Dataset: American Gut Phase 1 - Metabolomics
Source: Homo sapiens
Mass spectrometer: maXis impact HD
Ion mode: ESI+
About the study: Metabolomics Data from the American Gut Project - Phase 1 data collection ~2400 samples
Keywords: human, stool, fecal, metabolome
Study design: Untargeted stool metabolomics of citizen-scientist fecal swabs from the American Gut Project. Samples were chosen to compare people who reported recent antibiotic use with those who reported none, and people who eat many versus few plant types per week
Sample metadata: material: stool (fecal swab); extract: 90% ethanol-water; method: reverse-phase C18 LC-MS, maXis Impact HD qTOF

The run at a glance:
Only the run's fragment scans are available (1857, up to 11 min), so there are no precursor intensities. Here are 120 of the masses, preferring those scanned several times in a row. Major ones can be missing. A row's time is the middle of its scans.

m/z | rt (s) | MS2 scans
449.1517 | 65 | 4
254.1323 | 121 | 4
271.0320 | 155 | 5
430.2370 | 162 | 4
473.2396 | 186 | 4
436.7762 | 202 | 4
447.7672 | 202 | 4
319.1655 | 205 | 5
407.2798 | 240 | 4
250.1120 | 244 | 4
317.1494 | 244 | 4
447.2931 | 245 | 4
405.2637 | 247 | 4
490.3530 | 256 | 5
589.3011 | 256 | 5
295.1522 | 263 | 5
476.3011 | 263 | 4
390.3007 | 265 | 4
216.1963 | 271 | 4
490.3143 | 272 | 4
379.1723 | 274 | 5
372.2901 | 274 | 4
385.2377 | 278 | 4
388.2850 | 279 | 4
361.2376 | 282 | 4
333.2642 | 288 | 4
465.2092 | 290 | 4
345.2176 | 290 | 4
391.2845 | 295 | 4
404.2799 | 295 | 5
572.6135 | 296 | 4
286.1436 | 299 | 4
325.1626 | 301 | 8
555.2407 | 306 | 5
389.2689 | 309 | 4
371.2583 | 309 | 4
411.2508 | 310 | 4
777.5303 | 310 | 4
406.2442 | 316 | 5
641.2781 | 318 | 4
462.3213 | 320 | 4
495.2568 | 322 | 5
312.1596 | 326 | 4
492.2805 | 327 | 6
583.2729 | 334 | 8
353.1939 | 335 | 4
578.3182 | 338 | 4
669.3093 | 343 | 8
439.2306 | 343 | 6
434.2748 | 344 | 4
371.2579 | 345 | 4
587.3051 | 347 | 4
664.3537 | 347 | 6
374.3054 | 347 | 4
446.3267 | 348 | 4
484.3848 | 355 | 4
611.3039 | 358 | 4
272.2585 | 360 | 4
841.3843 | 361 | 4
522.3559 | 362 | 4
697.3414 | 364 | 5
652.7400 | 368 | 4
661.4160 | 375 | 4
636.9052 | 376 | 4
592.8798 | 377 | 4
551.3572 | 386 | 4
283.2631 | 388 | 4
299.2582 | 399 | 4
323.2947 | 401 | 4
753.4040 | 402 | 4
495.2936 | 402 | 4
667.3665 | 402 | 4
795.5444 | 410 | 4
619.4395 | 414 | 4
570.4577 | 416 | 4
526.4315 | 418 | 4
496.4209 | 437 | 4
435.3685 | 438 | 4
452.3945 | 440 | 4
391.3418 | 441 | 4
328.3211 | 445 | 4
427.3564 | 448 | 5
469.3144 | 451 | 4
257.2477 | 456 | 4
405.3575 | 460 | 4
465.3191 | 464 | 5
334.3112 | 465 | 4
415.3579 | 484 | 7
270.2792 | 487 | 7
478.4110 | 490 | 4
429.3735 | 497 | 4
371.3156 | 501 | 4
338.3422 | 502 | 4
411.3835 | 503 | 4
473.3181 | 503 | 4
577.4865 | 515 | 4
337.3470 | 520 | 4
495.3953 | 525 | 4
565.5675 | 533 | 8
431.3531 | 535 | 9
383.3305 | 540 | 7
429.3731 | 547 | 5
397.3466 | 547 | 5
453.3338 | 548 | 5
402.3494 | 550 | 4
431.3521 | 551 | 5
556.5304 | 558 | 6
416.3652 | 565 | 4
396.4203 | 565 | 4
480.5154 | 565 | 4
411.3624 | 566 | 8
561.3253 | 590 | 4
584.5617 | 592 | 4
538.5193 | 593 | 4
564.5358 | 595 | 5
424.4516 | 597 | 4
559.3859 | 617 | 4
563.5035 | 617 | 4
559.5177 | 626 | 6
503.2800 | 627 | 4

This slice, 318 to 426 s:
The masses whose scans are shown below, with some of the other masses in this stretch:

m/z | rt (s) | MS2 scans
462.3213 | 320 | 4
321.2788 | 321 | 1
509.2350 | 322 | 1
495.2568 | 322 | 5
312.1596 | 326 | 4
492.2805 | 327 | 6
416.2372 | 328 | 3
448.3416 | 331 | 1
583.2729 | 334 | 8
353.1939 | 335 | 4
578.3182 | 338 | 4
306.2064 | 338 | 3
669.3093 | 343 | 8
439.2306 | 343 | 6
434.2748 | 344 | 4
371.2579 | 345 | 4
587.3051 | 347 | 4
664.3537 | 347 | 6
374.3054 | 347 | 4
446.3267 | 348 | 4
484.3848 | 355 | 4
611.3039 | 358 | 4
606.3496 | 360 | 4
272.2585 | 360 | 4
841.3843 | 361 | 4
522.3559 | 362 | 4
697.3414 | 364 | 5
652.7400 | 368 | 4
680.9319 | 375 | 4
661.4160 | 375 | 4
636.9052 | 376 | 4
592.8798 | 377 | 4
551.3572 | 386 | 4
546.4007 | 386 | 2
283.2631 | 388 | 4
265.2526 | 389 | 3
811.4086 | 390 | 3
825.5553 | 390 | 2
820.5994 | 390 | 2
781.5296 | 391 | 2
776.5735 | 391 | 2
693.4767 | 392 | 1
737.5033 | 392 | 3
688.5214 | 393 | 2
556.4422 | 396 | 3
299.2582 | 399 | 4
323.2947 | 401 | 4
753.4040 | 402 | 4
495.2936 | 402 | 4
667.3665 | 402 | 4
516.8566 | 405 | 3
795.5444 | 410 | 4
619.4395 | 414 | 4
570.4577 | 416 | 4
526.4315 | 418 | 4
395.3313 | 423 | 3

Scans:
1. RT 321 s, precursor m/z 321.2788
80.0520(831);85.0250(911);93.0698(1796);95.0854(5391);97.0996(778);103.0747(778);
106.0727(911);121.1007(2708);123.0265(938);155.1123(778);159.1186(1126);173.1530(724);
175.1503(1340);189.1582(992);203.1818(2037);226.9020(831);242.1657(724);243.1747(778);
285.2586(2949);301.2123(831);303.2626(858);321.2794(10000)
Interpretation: Composition C21H37O2+; not identified further.

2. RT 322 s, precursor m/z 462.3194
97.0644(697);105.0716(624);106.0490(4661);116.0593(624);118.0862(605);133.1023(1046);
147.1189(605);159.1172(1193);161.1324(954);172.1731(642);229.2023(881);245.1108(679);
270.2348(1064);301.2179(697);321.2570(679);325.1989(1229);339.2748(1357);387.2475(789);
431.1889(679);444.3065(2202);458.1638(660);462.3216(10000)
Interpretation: Composition C27H44NO5+; not identified further. A better scan would help confirm this.
Peaks:
  m/z 97.0644 C6H9O+
  m/z 106.0490 C3H8NO3+
  m/z 118.0862 C5H12NO2+
  m/z 159.1172 C12H15+
  m/z 161.1324 C12H17+
  m/z 270.2348 C20H30+•
  m/z 321.2570 C24H33+
  m/z 325.1989 C18H29O5+
  m/z 462.3216 precursor
Ranked candidates for C27H43NO5 [M+H]+:
  CC(CCC(=O)NC(CO)C(=O)O)C1CCC2C3CC=C4CC(O)CCC4(C)C3CCC12C, p=0.12
  CC(CCC(=O)NC(CO)C(=O)O)C1CCC2C3CCC4CC(=O)CCC4(C)C3CCC12C (in silico), p=0.03
  something else, p=0.85

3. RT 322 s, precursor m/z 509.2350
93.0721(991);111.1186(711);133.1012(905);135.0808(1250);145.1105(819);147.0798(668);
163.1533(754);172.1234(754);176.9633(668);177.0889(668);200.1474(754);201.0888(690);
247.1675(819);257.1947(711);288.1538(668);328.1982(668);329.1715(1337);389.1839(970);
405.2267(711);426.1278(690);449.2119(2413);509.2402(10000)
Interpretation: Precursor loses C2H4O2 to 449.2119, C6H12O6 to 329.1715. Fragments with one fitting formula: 135.0808 C9H11O+, 133.1012 C10H13+.

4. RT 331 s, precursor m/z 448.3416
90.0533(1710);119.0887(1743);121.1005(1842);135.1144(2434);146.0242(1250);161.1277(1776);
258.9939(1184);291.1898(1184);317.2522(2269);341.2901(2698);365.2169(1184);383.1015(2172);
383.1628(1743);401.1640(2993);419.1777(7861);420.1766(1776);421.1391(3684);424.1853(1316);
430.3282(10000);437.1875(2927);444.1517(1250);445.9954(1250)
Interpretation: Tentative composition C27H46NO4+. Much of the strong signal is not assigned to this ion.

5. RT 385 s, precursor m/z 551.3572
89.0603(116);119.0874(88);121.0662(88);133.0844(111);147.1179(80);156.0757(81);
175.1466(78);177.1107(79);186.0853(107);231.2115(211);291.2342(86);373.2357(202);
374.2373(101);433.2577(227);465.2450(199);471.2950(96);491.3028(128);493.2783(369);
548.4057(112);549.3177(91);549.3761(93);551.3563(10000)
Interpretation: Tentative composition C31H51O8+. A better scan would help confirm this.

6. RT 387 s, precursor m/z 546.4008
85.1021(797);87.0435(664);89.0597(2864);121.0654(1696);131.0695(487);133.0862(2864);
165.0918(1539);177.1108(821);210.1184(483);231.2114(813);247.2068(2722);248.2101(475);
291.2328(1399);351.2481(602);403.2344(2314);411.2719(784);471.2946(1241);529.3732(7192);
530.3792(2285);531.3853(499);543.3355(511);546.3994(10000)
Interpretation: C29H56NO8+; most likely C29H52O8 as [M+NH4]+. No structure assigned.
Peaks:
  m/z 87.0435 C4H7O2+
  m/z 121.0654 C8H9O+
  m/z 131.0695 C6H11O3+
  m/z 231.2114 C17H27+
  m/z 291.2328 C19H31O2+
  m/z 403.2344 C20H35O8+
  m/z 529.3732 C29H53O8+ loss of NH3
  m/z 546.3994 precursor
Ranked candidates for C29H52O8 [M+NH4]+:
  CCCCCCC(C)(C)c1ccc(OCCOCCOCCOCCOCCOCCOCCO)cc1, p=0.21
  CCCCCCCCCc1ccc(OCCOCCOCCOCCOCCOCCOCCO)cc1, p=0.12
  something else, p=0.67

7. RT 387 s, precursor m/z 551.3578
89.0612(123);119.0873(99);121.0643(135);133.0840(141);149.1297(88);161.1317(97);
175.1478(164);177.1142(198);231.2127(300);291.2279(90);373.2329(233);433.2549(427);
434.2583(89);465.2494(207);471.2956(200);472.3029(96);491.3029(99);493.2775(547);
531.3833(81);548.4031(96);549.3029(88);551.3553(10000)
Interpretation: Elutes with scan 6, and together they fit one molecule, C29H52O8, as [M+NH4]+ there and [M+Na]+ here. Going by this scan only: Tentative composition C31H51O8+. A better scan would help confirm this.

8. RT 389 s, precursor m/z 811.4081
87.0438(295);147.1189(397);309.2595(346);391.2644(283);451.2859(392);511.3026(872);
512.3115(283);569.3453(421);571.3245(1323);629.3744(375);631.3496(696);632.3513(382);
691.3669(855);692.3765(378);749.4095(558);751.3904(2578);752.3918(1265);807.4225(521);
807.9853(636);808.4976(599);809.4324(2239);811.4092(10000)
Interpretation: Tentative composition C41H63O16+. A better scan would help confirm this.
Peaks:
  m/z 87.0438 C4H7O2+
  m/z 391.2644 C27H35O2+
  m/z 451.2859 C29H39O4+
  m/z 511.3026 C31H43O6+
  m/z 512.3115 C31H44O6+•
  m/z 569.3453 C34H49O7+
  m/z 571.3245 C33H47O8+
  m/z 629.3744 C29H57O14+
  m/z 632.3513 C35H52O10+•
  m/z 691.3669 C37H55O12+
  m/z 692.3765 C37H56O12+•
  m/z 749.4095 C40H61O13+ loss of CH2O3
  m/z 751.3904 C39H59O14+ loss of C2H4O2
  m/z 811.4092 precursor
Ranked candidates for C41H62O16 [M+H]+:
  CCOCC1C2(C)CCC3C(C)(C(OC(C)=O)C(OC(C)=O)C4(C)C3(O)CC(C)C3OC34C(=O)OC)C2C(OC(C)=O)C(OC(C)=O)C1(COC)C(C)OC(C)=O, p=0.05
  CCOCC1(C(C)OC(C)=O)C(OC(C)=O)C(OC(C)=O)C2C(C)(CCC3C2(C)C(OC(C)=O)C(OC(C)=O)C2(C)C3(O)CC(C)C3OC32C(=O)OC)C1COC, p=0.05
  something else, p=0.90

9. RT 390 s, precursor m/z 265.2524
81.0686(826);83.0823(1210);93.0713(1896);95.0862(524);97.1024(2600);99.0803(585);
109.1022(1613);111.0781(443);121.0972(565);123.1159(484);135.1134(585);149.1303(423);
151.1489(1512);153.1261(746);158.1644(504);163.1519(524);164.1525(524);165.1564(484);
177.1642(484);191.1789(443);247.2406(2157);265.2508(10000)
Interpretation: Composition C18H33O+; not identified further.

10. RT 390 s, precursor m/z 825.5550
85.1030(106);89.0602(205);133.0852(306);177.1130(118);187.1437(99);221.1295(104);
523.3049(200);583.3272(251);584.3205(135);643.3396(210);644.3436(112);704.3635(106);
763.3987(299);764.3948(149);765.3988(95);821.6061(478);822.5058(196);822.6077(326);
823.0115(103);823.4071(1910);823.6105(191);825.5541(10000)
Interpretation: Tentative composition C40H82NaO15+. Another ion of the same compound would help confirm this.

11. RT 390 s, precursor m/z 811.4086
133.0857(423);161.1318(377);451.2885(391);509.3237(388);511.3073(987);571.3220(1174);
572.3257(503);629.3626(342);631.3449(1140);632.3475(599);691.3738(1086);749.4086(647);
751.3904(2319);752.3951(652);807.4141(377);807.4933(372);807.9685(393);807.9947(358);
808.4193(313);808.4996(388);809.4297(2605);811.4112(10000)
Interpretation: Tentative composition C41H63O16+. A better scan would help confirm this.
Peaks:
  m/z 133.0857 C6H13O3+
  m/z 161.1318 C12H17+
  m/z 451.2885 C22H43O9+
  m/z 509.3237 C32H45O5+
  m/z 571.3220 C33H47O8+
  m/z 631.3449 C35H51O10+
  m/z 749.4086 C40H61O13+ loss of CH2O3
  m/z 751.3904 C39H59O14+ loss of C2H4O2
  m/z 811.4112 precursor
Ranked candidates for C41H62O16 [M+H]+:
  CCOCC1C2(C)CCC3C(C)(C(OC(C)=O)C(OC(C)=O)C4(C)C3(O)CC(C)C3OC34C(=O)OC)C2C(OC(C)=O)C(OC(C)=O)C1(COC)C(C)OC(C)=O, p=0.05
  CCOCC1(C(C)OC(C)=O)C(OC(C)=O)C(OC(C)=O)C2C(C)(CCC3C2(C)C(OC(C)=O)C(OC(C)=O)C2(C)C3(O)CC(C)C3OC32C(=O)OC)C1COC, p=0.05
  something else, p=0.90

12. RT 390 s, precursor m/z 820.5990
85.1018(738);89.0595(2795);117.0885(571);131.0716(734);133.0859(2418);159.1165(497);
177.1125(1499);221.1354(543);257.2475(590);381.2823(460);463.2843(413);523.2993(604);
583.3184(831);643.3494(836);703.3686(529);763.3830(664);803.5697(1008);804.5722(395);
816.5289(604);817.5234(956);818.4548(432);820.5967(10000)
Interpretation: Tentative composition C40H86NO15+.
Peaks:
  m/z 85.1018 C6H13+
  m/z 89.0595 C4H9O2+
  m/z 133.0859 C6H13O3+
  m/z 159.1165 C12H15+
  m/z 177.1125 C8H17O4+
  m/z 257.2475 C16H33O2+
  m/z 381.2823 C19H41O7+
  m/z 803.5697 C40H83O15+ loss of NH3
  m/z 820.5967 precursor
Ranked candidates for C40H82O15 [M+NH4]+:
  CCCCCCCCCCCCOCCOCCOCCOCCOCCOCCOCCOCCOCCOCCOCCOCCOCCOCCO, p=0.15
  something else, p=0.85

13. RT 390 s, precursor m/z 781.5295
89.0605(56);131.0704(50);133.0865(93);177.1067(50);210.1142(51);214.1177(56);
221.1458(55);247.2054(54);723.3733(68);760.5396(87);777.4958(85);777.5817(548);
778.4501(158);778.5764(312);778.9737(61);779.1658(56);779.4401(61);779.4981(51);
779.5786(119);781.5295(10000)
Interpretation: Tentative composition C38H78NaO14+. Another ion of the same compound would help confirm this.

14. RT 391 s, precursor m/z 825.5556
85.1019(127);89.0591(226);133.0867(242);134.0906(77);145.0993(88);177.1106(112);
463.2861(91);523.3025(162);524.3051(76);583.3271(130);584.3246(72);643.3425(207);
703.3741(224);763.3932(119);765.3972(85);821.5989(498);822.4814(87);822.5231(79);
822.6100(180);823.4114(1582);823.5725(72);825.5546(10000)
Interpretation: Tentative composition C40H82NaO15+. Another ion of the same compound would help confirm this.

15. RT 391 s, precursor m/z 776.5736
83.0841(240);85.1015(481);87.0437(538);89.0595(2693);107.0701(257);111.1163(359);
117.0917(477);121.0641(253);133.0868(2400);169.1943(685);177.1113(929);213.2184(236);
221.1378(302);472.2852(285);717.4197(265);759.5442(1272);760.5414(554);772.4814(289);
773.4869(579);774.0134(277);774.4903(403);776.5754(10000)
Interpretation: Tentative composition C38H82NO14+. Class: Organooxygen compounds.
Peaks:
  m/z 85.1015 C6H13+
  m/z 87.0437 C4H7O2+
  m/z 89.0595 C4H9O2+
  m/z 107.0701 C4H11O3+
  m/z 111.1163 C8H15+
  m/z 117.0917 C6H13O2+
  m/z 121.0641 C8H9O+
  m/z 169.1943 C12H25+
  m/z 177.1113 C8H17O4+
  m/z 221.1378 C10H21O5+
  m/z 759.5442 C38H79O14+ loss of NH3
  m/z 760.5414 C37H78NO14+ loss of CH4
  m/z 776.5754 precursor

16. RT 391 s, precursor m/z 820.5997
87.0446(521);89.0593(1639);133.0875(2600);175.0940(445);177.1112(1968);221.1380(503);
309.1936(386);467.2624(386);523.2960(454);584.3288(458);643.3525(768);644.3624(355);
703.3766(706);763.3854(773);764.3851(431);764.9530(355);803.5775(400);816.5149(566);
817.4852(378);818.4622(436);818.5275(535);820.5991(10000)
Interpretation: Tentative composition C40H86NO15+.

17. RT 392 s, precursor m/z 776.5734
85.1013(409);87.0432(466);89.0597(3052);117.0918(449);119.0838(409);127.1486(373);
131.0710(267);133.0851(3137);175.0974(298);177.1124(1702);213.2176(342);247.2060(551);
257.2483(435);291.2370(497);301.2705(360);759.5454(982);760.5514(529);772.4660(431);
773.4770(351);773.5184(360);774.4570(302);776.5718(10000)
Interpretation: [M+NH4]+ of C38H78O14; a weak lead is CCCCCCCCCCCCOCCOCCOCCOCCOCCOCCOCCOCCOCCOCCOCCOCCOCCO or something close to it. Class: Organooxygen compounds.
Peaks:
  m/z 85.1013 C6H13+
  m/z 87.0432 C4H7O2+
  m/z 89.0597 C4H9O2+
  m/z 117.0918 C6H13O2+
  m/z 127.1486 C9H19+
  m/z 131.0710 C6H11O3+
  m/z 133.0851 C6H13O3+
  m/z 177.1124 C8H17O4+
  m/z 247.2060 C17H27O+
  m/z 257.2483 C16H33O2+
  m/z 759.5454 C38H79O14+ loss of NH3
  m/z 776.5718 precursor
Ranked candidates for C38H78O14 [M+NH4]+:
  CCCCCCCCCCCCOCCOCCOCCOCCOCCOCCOCCOCCOCCOCCOCCOCCOCCO, p=0.37
  something else, p=0.63

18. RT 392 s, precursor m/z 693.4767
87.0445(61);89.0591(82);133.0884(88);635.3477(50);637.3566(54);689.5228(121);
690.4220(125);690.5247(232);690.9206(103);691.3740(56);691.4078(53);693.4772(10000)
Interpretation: Tentative composition C36H69O12+. A better scan would help confirm this.

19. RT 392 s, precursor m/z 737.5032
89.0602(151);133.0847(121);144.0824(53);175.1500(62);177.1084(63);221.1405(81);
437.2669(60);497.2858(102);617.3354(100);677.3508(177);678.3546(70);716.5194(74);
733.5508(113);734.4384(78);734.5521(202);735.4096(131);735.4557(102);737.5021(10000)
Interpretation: Tentative composition C36H74NaO13+. Another ion of the same compound would help confirm this.

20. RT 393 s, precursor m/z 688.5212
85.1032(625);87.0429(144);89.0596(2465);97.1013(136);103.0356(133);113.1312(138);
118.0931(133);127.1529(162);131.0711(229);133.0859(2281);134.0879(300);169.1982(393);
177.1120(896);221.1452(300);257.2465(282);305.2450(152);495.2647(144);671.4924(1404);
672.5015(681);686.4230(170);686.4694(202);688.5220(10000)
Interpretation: C34H74NO12+; most likely C34H70O12 as [M+NH4]+. No structure assigned. Class: Organooxygen compounds.
Peaks:
  m/z 87.0429 C4H7O2+
  m/z 89.0596 C4H9O2+
  m/z 97.1013 C7H13+
  m/z 133.0859 C6H13O3+
  m/z 177.1120 C8H17O4+
  m/z 257.2465 C16H33O2+
  m/z 305.2450 C20H33O2+
  m/z 671.4924 C34H71O12+ loss of NH3
  m/z 688.5220 precursor
Ranked candidates for C34H70O12 [M+NH4]+:
  CCCCCCCCCCCCOCCOCCOCCOCCOCCOCCOCCOCCOCCOCCOCCO, p=0.48
  something else, p=0.52

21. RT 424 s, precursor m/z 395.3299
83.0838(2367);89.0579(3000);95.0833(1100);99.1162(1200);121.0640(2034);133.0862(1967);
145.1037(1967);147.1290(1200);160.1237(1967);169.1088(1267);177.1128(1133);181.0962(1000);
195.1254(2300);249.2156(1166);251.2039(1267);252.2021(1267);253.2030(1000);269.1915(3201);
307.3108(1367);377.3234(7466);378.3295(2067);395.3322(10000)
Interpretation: Tentative composition C28H43O+. A better scan would help confirm this.

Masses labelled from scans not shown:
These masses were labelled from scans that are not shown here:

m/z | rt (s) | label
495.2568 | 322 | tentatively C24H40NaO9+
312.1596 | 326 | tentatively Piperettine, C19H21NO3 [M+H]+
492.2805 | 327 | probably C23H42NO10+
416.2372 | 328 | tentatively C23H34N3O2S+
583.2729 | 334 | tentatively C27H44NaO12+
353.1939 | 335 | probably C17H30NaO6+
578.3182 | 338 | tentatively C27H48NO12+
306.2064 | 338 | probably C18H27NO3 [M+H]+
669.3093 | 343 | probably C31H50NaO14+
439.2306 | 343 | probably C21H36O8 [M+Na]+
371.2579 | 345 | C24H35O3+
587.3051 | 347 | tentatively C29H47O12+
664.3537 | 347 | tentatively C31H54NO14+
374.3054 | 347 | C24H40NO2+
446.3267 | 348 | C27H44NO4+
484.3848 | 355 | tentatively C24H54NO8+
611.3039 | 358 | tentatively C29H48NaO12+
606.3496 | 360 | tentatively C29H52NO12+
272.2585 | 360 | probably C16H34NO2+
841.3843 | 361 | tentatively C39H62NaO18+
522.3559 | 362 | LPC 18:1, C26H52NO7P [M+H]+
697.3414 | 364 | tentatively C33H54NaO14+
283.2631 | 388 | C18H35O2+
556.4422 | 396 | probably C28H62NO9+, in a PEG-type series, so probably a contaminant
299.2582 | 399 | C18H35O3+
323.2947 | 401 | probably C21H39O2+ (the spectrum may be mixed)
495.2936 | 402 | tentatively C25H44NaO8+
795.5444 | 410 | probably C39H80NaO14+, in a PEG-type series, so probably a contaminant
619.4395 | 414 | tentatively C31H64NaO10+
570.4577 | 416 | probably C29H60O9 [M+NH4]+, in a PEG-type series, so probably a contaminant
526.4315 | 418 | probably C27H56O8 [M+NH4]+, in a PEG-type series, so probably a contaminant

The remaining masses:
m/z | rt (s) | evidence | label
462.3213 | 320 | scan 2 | probably C27H44NO5+
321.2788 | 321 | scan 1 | probably C21H37O2+
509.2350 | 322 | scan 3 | not assigned
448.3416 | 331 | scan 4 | tentatively C27H46NO4+ (the spectrum may be mixed)
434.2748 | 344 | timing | probably [M+NH4]+ of the molecule that gives 439.2306 (C21H36O8)
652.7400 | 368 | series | likely an ethoxylated polymer, one of a series 44.026 Da apart in neutral mass
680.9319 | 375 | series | likely an ethoxylated polymer, one of a series 44.026 Da apart in neutral mass
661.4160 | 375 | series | likely an ethoxylated polymer, one of a series 44.026 Da apart in neutral mass
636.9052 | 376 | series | likely an ethoxylated polymer, one of a series 44.026 Da apart in neutral mass
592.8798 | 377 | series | likely an ethoxylated polymer, one of a series 44.026 Da apart in neutral mass
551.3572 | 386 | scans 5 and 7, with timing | tentatively C31H51O8+, though it may just be [M+Na]+ of the molecule that gives 546.4007 (C29H52O8)
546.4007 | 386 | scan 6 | probably C29H52O8 [M+NH4]+, in a PEG-type series, so probably a contaminant
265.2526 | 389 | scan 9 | probably C18H33O+
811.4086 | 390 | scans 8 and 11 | tentatively C41H63O16+
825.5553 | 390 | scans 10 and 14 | tentatively C40H82NaO15+
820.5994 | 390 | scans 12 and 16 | tentatively C40H86NO15+, in a PEG-type series, so probably a contaminant
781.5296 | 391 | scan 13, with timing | probably [M+Na]+ of the molecule that gives 776.5735 (C38H78O14), usually a lab contaminant
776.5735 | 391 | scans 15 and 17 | tentatively CCCCCCCCCCCCOCCOCCOCCOCCOCCOCCOCCOCCOCCOCCOCCOCCOCCO or an isomer, C38H78O14 [M+NH4]+, usually a lab contaminant
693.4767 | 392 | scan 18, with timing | tentatively C36H69O12+, though it may just be [M+Na]+ of the molecule that gives 688.5214 (C34H70O12)
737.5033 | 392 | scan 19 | tentatively C36H74NaO13+
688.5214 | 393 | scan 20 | probably C34H70O12 [M+NH4]+, in a PEG-type series, so probably a contaminant
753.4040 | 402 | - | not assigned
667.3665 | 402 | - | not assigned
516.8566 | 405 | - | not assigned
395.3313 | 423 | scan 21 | tentatively C28H43O+

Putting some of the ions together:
- At 343 s, 2 masses probably come from one molecule, C21H36O8: 439.2306 [M+Na]+ and 434.2748 [M+NH4]+.
- At 391 s, 2 masses probably come from one molecule, tentatively CCCCCCCCCCCCOCCOCCOCCOCCOCCOCCOCCOCCOCCOCCOCCOCCOCCO or an isomer (C38H78O14), usually a lab contaminant: 776.5735 [M+NH4]+ and 781.5296 [M+Na]+.